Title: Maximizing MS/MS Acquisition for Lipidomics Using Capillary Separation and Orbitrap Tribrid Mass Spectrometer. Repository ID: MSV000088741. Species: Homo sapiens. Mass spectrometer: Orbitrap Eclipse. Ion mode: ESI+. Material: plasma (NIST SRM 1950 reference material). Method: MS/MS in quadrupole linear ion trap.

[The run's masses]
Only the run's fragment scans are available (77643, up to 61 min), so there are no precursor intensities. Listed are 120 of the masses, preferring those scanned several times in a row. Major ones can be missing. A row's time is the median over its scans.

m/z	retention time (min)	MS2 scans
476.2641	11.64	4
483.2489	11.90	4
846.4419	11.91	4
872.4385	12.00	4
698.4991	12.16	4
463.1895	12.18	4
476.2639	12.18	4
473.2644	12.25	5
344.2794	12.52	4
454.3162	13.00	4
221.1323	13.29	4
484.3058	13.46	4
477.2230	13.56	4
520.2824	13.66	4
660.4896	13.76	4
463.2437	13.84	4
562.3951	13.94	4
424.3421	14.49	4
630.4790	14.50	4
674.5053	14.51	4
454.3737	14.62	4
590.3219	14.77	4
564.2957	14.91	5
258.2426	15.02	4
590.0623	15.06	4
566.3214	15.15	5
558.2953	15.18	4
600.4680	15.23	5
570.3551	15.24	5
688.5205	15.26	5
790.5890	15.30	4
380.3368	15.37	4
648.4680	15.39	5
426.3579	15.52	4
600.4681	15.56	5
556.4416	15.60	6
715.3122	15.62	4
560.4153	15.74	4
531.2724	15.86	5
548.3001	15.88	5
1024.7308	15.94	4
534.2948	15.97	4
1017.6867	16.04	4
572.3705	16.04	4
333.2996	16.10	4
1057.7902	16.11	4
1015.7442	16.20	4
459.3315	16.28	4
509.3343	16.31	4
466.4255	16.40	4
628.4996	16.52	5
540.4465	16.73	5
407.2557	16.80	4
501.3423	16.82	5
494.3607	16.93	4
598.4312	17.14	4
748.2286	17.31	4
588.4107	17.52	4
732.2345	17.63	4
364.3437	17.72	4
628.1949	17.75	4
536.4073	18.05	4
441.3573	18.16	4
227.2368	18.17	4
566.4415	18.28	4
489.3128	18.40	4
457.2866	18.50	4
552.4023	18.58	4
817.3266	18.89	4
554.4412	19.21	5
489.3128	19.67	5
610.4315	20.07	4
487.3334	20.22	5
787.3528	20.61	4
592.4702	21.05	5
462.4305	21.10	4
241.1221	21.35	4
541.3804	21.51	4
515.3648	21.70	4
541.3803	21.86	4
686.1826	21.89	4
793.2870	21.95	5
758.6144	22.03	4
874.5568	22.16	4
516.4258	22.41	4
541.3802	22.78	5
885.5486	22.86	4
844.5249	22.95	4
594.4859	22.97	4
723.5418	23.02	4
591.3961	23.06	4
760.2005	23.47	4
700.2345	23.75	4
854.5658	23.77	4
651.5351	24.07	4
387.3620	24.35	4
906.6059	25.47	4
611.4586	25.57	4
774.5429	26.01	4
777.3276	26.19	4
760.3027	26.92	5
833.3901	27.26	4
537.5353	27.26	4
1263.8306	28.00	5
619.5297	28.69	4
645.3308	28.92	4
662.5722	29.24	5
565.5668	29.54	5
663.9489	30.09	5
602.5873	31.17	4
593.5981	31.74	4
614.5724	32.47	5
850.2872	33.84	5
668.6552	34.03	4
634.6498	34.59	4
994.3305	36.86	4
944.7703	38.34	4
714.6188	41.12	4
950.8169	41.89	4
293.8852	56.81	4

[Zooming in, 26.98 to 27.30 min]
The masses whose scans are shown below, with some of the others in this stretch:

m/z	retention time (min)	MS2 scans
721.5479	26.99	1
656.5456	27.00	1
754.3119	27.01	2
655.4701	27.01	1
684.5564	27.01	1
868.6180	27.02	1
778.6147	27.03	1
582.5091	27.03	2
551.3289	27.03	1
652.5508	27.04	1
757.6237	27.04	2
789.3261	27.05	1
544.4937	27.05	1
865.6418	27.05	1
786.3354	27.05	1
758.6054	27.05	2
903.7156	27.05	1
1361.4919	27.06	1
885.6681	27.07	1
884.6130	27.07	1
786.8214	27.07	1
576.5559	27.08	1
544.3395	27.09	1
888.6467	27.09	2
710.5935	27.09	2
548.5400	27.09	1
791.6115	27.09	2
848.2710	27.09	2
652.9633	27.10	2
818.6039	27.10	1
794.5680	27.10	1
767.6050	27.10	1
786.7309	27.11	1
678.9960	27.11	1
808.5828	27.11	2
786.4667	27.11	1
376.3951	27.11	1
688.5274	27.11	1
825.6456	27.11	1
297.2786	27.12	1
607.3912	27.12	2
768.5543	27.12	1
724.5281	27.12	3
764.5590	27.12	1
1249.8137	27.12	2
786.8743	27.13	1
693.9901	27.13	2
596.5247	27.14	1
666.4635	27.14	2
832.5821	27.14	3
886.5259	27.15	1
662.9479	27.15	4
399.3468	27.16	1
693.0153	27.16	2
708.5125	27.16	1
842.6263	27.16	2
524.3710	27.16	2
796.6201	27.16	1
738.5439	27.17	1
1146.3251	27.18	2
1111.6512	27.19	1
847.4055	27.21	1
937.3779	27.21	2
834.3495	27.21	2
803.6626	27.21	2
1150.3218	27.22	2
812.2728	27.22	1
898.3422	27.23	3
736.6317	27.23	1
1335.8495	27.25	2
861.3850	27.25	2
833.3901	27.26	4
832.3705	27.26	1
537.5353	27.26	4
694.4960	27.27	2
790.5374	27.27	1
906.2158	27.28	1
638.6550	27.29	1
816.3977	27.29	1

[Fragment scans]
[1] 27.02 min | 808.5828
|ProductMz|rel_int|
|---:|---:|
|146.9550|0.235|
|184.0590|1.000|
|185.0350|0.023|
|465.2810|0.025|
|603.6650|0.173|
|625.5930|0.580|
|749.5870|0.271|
Best ion formula, uncertain: C44H84NNaO8P+. A better scan would help confirm this.

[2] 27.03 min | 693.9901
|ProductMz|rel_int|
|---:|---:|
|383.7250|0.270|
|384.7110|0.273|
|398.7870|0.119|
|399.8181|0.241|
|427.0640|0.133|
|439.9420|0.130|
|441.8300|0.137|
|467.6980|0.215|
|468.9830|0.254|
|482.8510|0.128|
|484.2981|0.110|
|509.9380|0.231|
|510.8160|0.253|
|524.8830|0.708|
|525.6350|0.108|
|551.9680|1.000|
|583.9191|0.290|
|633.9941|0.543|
Reads as inorganic or metal-containing ion. Estimated probability 0.65.

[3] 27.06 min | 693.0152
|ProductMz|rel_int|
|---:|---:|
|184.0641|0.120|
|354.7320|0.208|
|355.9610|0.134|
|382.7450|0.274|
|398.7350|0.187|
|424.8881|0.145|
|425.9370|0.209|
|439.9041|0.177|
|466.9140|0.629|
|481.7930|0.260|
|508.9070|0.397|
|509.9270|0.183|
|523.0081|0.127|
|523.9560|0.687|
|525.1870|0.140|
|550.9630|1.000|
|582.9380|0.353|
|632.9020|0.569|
Reads as inorganic or metal-containing ion. Estimated probability 0.65.

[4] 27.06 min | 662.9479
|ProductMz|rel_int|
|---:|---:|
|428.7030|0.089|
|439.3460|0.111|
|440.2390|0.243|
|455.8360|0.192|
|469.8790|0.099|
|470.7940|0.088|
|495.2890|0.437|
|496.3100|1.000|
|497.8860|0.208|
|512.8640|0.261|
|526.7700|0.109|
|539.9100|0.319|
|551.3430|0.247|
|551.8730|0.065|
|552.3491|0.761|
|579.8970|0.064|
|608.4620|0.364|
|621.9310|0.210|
Reads as inorganic or metal-containing ion. A better scan would help confirm this. Estimated probability 0.77.

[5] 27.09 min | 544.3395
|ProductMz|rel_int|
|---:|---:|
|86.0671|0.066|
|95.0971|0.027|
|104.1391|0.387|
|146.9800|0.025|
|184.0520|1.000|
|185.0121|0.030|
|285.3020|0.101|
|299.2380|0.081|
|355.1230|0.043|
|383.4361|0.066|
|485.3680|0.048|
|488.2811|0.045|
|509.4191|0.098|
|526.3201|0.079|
Best ion formula, uncertain: C28H51NO7P+. Estimated probability 0.81.

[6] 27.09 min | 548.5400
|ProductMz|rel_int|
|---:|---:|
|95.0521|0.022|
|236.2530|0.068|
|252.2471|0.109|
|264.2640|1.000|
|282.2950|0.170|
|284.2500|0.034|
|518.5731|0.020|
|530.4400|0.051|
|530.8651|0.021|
Best ion formula, uncertain: C36H70NO2+. Some main peaks are unassigned, so the spectrum may be mixed.

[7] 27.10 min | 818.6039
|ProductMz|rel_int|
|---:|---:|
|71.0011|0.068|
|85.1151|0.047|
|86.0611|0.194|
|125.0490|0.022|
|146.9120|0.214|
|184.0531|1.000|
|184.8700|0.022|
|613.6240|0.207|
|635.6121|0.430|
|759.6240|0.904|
Composition C46H86NNaO7P+; not identified further. A better scan would help confirm this.

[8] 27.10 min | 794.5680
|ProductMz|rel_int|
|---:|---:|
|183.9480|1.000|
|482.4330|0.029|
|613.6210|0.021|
Best ion formula, uncertain: C43H82NNaO8P+. Another ion of the same compound would help confirm this. Some main peaks are unassigned, so the spectrum may be mixed.

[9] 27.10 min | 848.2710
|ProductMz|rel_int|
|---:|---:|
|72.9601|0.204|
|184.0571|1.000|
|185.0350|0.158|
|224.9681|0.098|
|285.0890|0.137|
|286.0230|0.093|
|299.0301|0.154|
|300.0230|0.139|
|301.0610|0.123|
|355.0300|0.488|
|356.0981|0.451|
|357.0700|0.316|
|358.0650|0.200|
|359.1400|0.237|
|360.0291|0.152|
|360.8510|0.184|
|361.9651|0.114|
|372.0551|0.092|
Reads as siloxane background ion. A better scan would help confirm this. Estimated probability 0.93.

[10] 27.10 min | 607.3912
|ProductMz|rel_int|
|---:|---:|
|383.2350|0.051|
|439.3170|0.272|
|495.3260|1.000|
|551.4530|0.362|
Best ion formula, uncertain: C38H56O4P+. A better scan would help confirm this.

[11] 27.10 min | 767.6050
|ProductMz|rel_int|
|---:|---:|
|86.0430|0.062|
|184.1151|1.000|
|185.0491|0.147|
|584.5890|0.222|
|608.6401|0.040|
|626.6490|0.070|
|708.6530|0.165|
Composition C42H85N2NaO6P+; not identified further. Another ion of the same compound would help confirm this. Some main peaks are unassigned, so the spectrum may be mixed.

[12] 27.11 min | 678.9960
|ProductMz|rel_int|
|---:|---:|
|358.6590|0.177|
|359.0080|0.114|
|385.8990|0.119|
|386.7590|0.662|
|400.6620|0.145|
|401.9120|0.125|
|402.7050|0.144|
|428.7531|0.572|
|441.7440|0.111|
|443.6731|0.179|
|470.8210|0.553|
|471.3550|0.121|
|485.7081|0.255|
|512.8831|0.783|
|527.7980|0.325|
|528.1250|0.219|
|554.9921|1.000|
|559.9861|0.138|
Reads as inorganic or metal-containing ion. Estimated probability 0.65.

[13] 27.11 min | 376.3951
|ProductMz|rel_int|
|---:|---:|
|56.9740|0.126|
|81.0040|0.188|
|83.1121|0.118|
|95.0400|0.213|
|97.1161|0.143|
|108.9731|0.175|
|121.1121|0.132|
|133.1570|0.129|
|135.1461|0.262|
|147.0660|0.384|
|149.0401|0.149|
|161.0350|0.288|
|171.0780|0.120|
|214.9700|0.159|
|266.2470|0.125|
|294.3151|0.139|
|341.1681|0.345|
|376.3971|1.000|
No confident match or formula.

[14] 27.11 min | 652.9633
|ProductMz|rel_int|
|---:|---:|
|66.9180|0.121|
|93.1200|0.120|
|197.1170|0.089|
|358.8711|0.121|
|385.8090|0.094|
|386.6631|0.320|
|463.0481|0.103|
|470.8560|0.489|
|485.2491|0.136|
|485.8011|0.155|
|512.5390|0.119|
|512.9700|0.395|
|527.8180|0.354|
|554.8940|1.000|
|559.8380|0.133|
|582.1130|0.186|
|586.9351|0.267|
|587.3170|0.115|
Reads as inorganic or metal-containing ion. Estimated probability 0.65.

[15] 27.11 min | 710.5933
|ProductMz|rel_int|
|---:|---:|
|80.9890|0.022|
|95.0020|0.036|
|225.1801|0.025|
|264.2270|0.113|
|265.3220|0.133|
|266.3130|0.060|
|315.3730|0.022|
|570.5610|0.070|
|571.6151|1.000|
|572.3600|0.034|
Candidate ion formulas, none certain: C42H80NO7+ 0.22.

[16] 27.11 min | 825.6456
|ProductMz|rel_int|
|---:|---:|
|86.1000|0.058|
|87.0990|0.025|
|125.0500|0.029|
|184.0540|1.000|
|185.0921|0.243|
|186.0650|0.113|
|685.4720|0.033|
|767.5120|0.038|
Best ion formula, uncertain: C45H91N2NaO7P+. Another ion of the same compound would help confirm this.

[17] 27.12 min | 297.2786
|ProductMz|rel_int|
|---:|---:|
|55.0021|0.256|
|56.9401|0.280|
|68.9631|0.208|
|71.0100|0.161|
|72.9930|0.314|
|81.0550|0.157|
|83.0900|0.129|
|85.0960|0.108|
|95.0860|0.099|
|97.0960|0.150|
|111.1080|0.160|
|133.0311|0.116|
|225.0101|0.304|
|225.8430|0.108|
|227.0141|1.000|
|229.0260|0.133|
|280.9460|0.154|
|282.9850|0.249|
Best ion formula, uncertain: C19H37O2+. Some main peaks are unassigned, so the spectrum may be mixed.

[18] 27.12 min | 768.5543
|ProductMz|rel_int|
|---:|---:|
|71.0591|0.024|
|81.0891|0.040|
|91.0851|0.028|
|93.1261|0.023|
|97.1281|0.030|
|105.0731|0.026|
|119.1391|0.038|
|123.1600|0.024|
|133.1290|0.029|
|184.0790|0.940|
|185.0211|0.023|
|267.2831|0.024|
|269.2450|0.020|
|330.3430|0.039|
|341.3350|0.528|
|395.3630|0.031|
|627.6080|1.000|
Composition C43H79NO8P+; not identified further. A better scan would help confirm this. Some main peaks are unassigned, so the spectrum may be mixed.

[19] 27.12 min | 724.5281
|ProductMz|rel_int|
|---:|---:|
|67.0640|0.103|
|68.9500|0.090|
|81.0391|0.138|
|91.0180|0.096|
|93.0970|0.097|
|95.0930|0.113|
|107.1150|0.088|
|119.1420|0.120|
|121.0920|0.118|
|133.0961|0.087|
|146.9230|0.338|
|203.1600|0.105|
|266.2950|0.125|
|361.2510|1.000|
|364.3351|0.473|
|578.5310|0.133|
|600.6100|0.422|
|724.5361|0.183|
Best ion formula, uncertain: C41H75NO7P+. A better scan would help confirm this.

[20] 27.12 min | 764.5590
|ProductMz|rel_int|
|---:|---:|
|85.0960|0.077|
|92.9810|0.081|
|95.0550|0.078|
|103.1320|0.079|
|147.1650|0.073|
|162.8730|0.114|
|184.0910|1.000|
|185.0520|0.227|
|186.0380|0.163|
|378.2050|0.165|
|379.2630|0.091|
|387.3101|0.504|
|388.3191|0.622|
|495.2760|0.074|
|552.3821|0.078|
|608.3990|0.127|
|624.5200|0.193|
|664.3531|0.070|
Best ion formula, uncertain: C44H79NO7P+.

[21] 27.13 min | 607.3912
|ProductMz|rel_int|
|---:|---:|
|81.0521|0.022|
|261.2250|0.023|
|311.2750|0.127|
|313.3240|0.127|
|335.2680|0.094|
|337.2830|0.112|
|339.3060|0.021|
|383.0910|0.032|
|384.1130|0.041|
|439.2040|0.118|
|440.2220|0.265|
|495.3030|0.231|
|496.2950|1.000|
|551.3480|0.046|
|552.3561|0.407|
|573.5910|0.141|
Best ion formula, uncertain: C38H56O4P+. A better scan would help confirm this. Some main peaks are unassigned, so the spectrum may be mixed.

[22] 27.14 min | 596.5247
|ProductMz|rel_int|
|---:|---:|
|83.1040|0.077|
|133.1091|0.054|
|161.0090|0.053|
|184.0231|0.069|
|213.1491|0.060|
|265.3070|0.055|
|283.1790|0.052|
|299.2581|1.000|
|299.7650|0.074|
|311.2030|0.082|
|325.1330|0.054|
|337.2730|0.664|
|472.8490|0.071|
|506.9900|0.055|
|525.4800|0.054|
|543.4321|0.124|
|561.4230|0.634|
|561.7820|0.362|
Ion C36H70NO5+, likely [M+NH4]+ of C36H66O5; structure open. Estimated probability 0.85. Class: Glycerolipids.
Fragment ions: 337.2730: C21H37O3+; 299.2581: C18H35O3+

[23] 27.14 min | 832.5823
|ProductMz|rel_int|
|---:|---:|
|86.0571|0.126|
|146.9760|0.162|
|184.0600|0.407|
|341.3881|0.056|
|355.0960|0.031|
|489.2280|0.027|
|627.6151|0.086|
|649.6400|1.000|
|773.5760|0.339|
Composition C46H84NNaO8P+; not identified further. A better scan would help confirm this.

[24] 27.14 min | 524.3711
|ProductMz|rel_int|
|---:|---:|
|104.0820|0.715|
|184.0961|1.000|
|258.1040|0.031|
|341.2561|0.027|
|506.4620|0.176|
Best ion formula, uncertain: C26H55NO7P+. Estimated probability 0.66.
Fragment ions: 184.0961: C9H14NO3+

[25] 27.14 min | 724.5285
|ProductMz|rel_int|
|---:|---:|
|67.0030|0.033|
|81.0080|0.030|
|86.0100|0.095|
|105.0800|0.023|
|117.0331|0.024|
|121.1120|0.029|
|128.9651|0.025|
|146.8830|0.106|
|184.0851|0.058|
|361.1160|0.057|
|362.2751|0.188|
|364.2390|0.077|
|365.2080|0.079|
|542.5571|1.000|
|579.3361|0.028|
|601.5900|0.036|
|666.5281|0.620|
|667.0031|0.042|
Best ion formula, uncertain: C41H75NO7P+. A better scan would help confirm this.

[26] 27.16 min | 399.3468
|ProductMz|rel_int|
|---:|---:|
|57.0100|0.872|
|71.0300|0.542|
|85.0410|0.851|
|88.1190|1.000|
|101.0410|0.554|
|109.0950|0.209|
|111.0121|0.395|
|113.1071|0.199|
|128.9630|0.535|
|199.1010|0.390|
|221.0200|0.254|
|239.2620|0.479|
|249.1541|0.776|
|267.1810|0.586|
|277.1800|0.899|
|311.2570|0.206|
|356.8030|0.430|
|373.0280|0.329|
Best ion formula, uncertain: C24H47O4+. A better scan would help confirm this. Some main peaks are unassigned, so the spectrum may be mixed.

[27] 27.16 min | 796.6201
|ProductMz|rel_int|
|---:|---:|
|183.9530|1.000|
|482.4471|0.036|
Best ion formula, uncertain: C46H87NO7P+. Another ion of the same compound would help confirm this. Some main peaks are unassigned, so the spectrum may be mixed.

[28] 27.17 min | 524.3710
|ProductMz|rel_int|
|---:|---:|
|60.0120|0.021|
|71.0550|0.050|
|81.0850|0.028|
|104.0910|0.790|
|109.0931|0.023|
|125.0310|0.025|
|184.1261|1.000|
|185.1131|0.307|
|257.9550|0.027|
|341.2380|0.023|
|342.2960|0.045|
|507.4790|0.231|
Best ion formula, uncertain: C26H55NO7P+. A better scan would help confirm this.

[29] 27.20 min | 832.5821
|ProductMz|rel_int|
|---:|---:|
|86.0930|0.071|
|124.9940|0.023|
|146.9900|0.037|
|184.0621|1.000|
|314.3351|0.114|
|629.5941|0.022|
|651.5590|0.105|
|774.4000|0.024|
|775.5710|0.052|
Ion C46H84NNaO8P+, likely [M+Na]+ of C46H84NO8P; structure open. Estimated probability 0.88. Class: Glycerophospholipids. A better scan would help confirm this.

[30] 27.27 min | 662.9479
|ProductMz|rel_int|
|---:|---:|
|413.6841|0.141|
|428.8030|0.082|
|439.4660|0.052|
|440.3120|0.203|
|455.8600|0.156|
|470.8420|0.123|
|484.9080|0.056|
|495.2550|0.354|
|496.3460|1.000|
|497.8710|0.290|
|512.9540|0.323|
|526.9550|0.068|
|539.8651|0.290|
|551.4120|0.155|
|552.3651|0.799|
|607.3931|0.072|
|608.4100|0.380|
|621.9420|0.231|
Reads as inorganic or metal-containing ion. A better scan would help confirm this. Estimated probability 0.78.

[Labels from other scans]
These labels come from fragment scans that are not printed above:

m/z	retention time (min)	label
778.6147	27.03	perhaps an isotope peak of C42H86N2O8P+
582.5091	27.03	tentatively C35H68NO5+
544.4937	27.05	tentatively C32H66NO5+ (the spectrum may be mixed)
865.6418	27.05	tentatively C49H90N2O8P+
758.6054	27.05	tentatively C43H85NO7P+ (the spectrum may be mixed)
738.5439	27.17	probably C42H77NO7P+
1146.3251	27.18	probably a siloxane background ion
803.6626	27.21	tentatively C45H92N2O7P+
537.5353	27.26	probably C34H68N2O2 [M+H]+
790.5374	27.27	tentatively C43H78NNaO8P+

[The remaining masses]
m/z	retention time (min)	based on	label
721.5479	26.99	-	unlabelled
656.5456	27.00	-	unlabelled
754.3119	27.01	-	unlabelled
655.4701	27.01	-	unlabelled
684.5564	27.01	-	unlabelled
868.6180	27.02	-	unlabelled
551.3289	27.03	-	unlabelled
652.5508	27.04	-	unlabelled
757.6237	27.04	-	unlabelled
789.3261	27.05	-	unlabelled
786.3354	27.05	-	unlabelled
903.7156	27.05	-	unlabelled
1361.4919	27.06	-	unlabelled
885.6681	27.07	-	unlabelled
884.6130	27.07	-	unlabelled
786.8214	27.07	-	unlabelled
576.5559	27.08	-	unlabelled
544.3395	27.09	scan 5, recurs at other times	tentatively C28H51NO7P+ (perhaps background, or a peak's tail)
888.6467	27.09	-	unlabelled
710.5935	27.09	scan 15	unlabelled
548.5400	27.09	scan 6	tentatively C36H70NO2+ (the spectrum may be mixed)
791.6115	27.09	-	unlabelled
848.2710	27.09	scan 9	probably a siloxane background ion
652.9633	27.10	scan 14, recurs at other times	probably an inorganic or metal-containing ion (perhaps background, or a peak's tail)
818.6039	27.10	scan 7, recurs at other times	probably C46H86NNaO7P+ (perhaps background, or a peak's tail)
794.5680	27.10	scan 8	tentatively C43H82NNaO8P+ (the spectrum may be mixed)
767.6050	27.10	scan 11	probably C42H85N2NaO6P+ (the spectrum may be mixed)
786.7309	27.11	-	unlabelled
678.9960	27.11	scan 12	probably an inorganic or metal-containing ion
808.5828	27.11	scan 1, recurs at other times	tentatively C44H84NNaO8P+ (perhaps background, or a peak's tail)
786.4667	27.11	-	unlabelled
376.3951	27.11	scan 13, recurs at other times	unlabelled (perhaps background, or a peak's tail)
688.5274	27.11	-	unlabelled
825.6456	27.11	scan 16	tentatively C45H91N2NaO7P+
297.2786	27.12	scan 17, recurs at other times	tentatively C19H37O2+ (the spectrum may be mixed) (perhaps background, or a peak's tail)
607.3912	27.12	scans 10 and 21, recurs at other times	tentatively C38H56O4P+ (perhaps background, or a peak's tail)
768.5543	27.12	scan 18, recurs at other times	probably C43H79NO8P+ (the spectrum may be mixed) (perhaps background, or a peak's tail)
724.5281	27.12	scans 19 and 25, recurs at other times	tentatively C41H75NO7P+ (perhaps background, or a peak's tail)
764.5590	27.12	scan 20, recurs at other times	tentatively C44H79NO7P+ (perhaps background, or a peak's tail)
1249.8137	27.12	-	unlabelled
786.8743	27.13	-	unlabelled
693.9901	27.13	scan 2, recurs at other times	probably an inorganic or metal-containing ion (perhaps background, or a peak's tail)
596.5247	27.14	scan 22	probably C36H66O5 [M+NH4]+
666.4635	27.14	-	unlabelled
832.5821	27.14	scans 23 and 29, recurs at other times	probably C46H84NO8P [M+Na]+ (perhaps background, or a peak's tail)
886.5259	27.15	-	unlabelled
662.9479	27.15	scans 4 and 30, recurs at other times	probably an inorganic or metal-containing ion (perhaps background, or a peak's tail)
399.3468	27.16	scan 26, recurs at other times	tentatively C24H47O4+ (the spectrum may be mixed) (perhaps background, or a peak's tail)
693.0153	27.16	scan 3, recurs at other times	probably an inorganic or metal-containing ion (perhaps background, or a peak's tail)
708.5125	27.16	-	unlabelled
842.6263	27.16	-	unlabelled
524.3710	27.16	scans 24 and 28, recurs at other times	tentatively C26H55NO7P+ (perhaps background, or a peak's tail)
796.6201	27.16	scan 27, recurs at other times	tentatively C46H87NO7P+ (the spectrum may be mixed) (perhaps background, or a peak's tail)
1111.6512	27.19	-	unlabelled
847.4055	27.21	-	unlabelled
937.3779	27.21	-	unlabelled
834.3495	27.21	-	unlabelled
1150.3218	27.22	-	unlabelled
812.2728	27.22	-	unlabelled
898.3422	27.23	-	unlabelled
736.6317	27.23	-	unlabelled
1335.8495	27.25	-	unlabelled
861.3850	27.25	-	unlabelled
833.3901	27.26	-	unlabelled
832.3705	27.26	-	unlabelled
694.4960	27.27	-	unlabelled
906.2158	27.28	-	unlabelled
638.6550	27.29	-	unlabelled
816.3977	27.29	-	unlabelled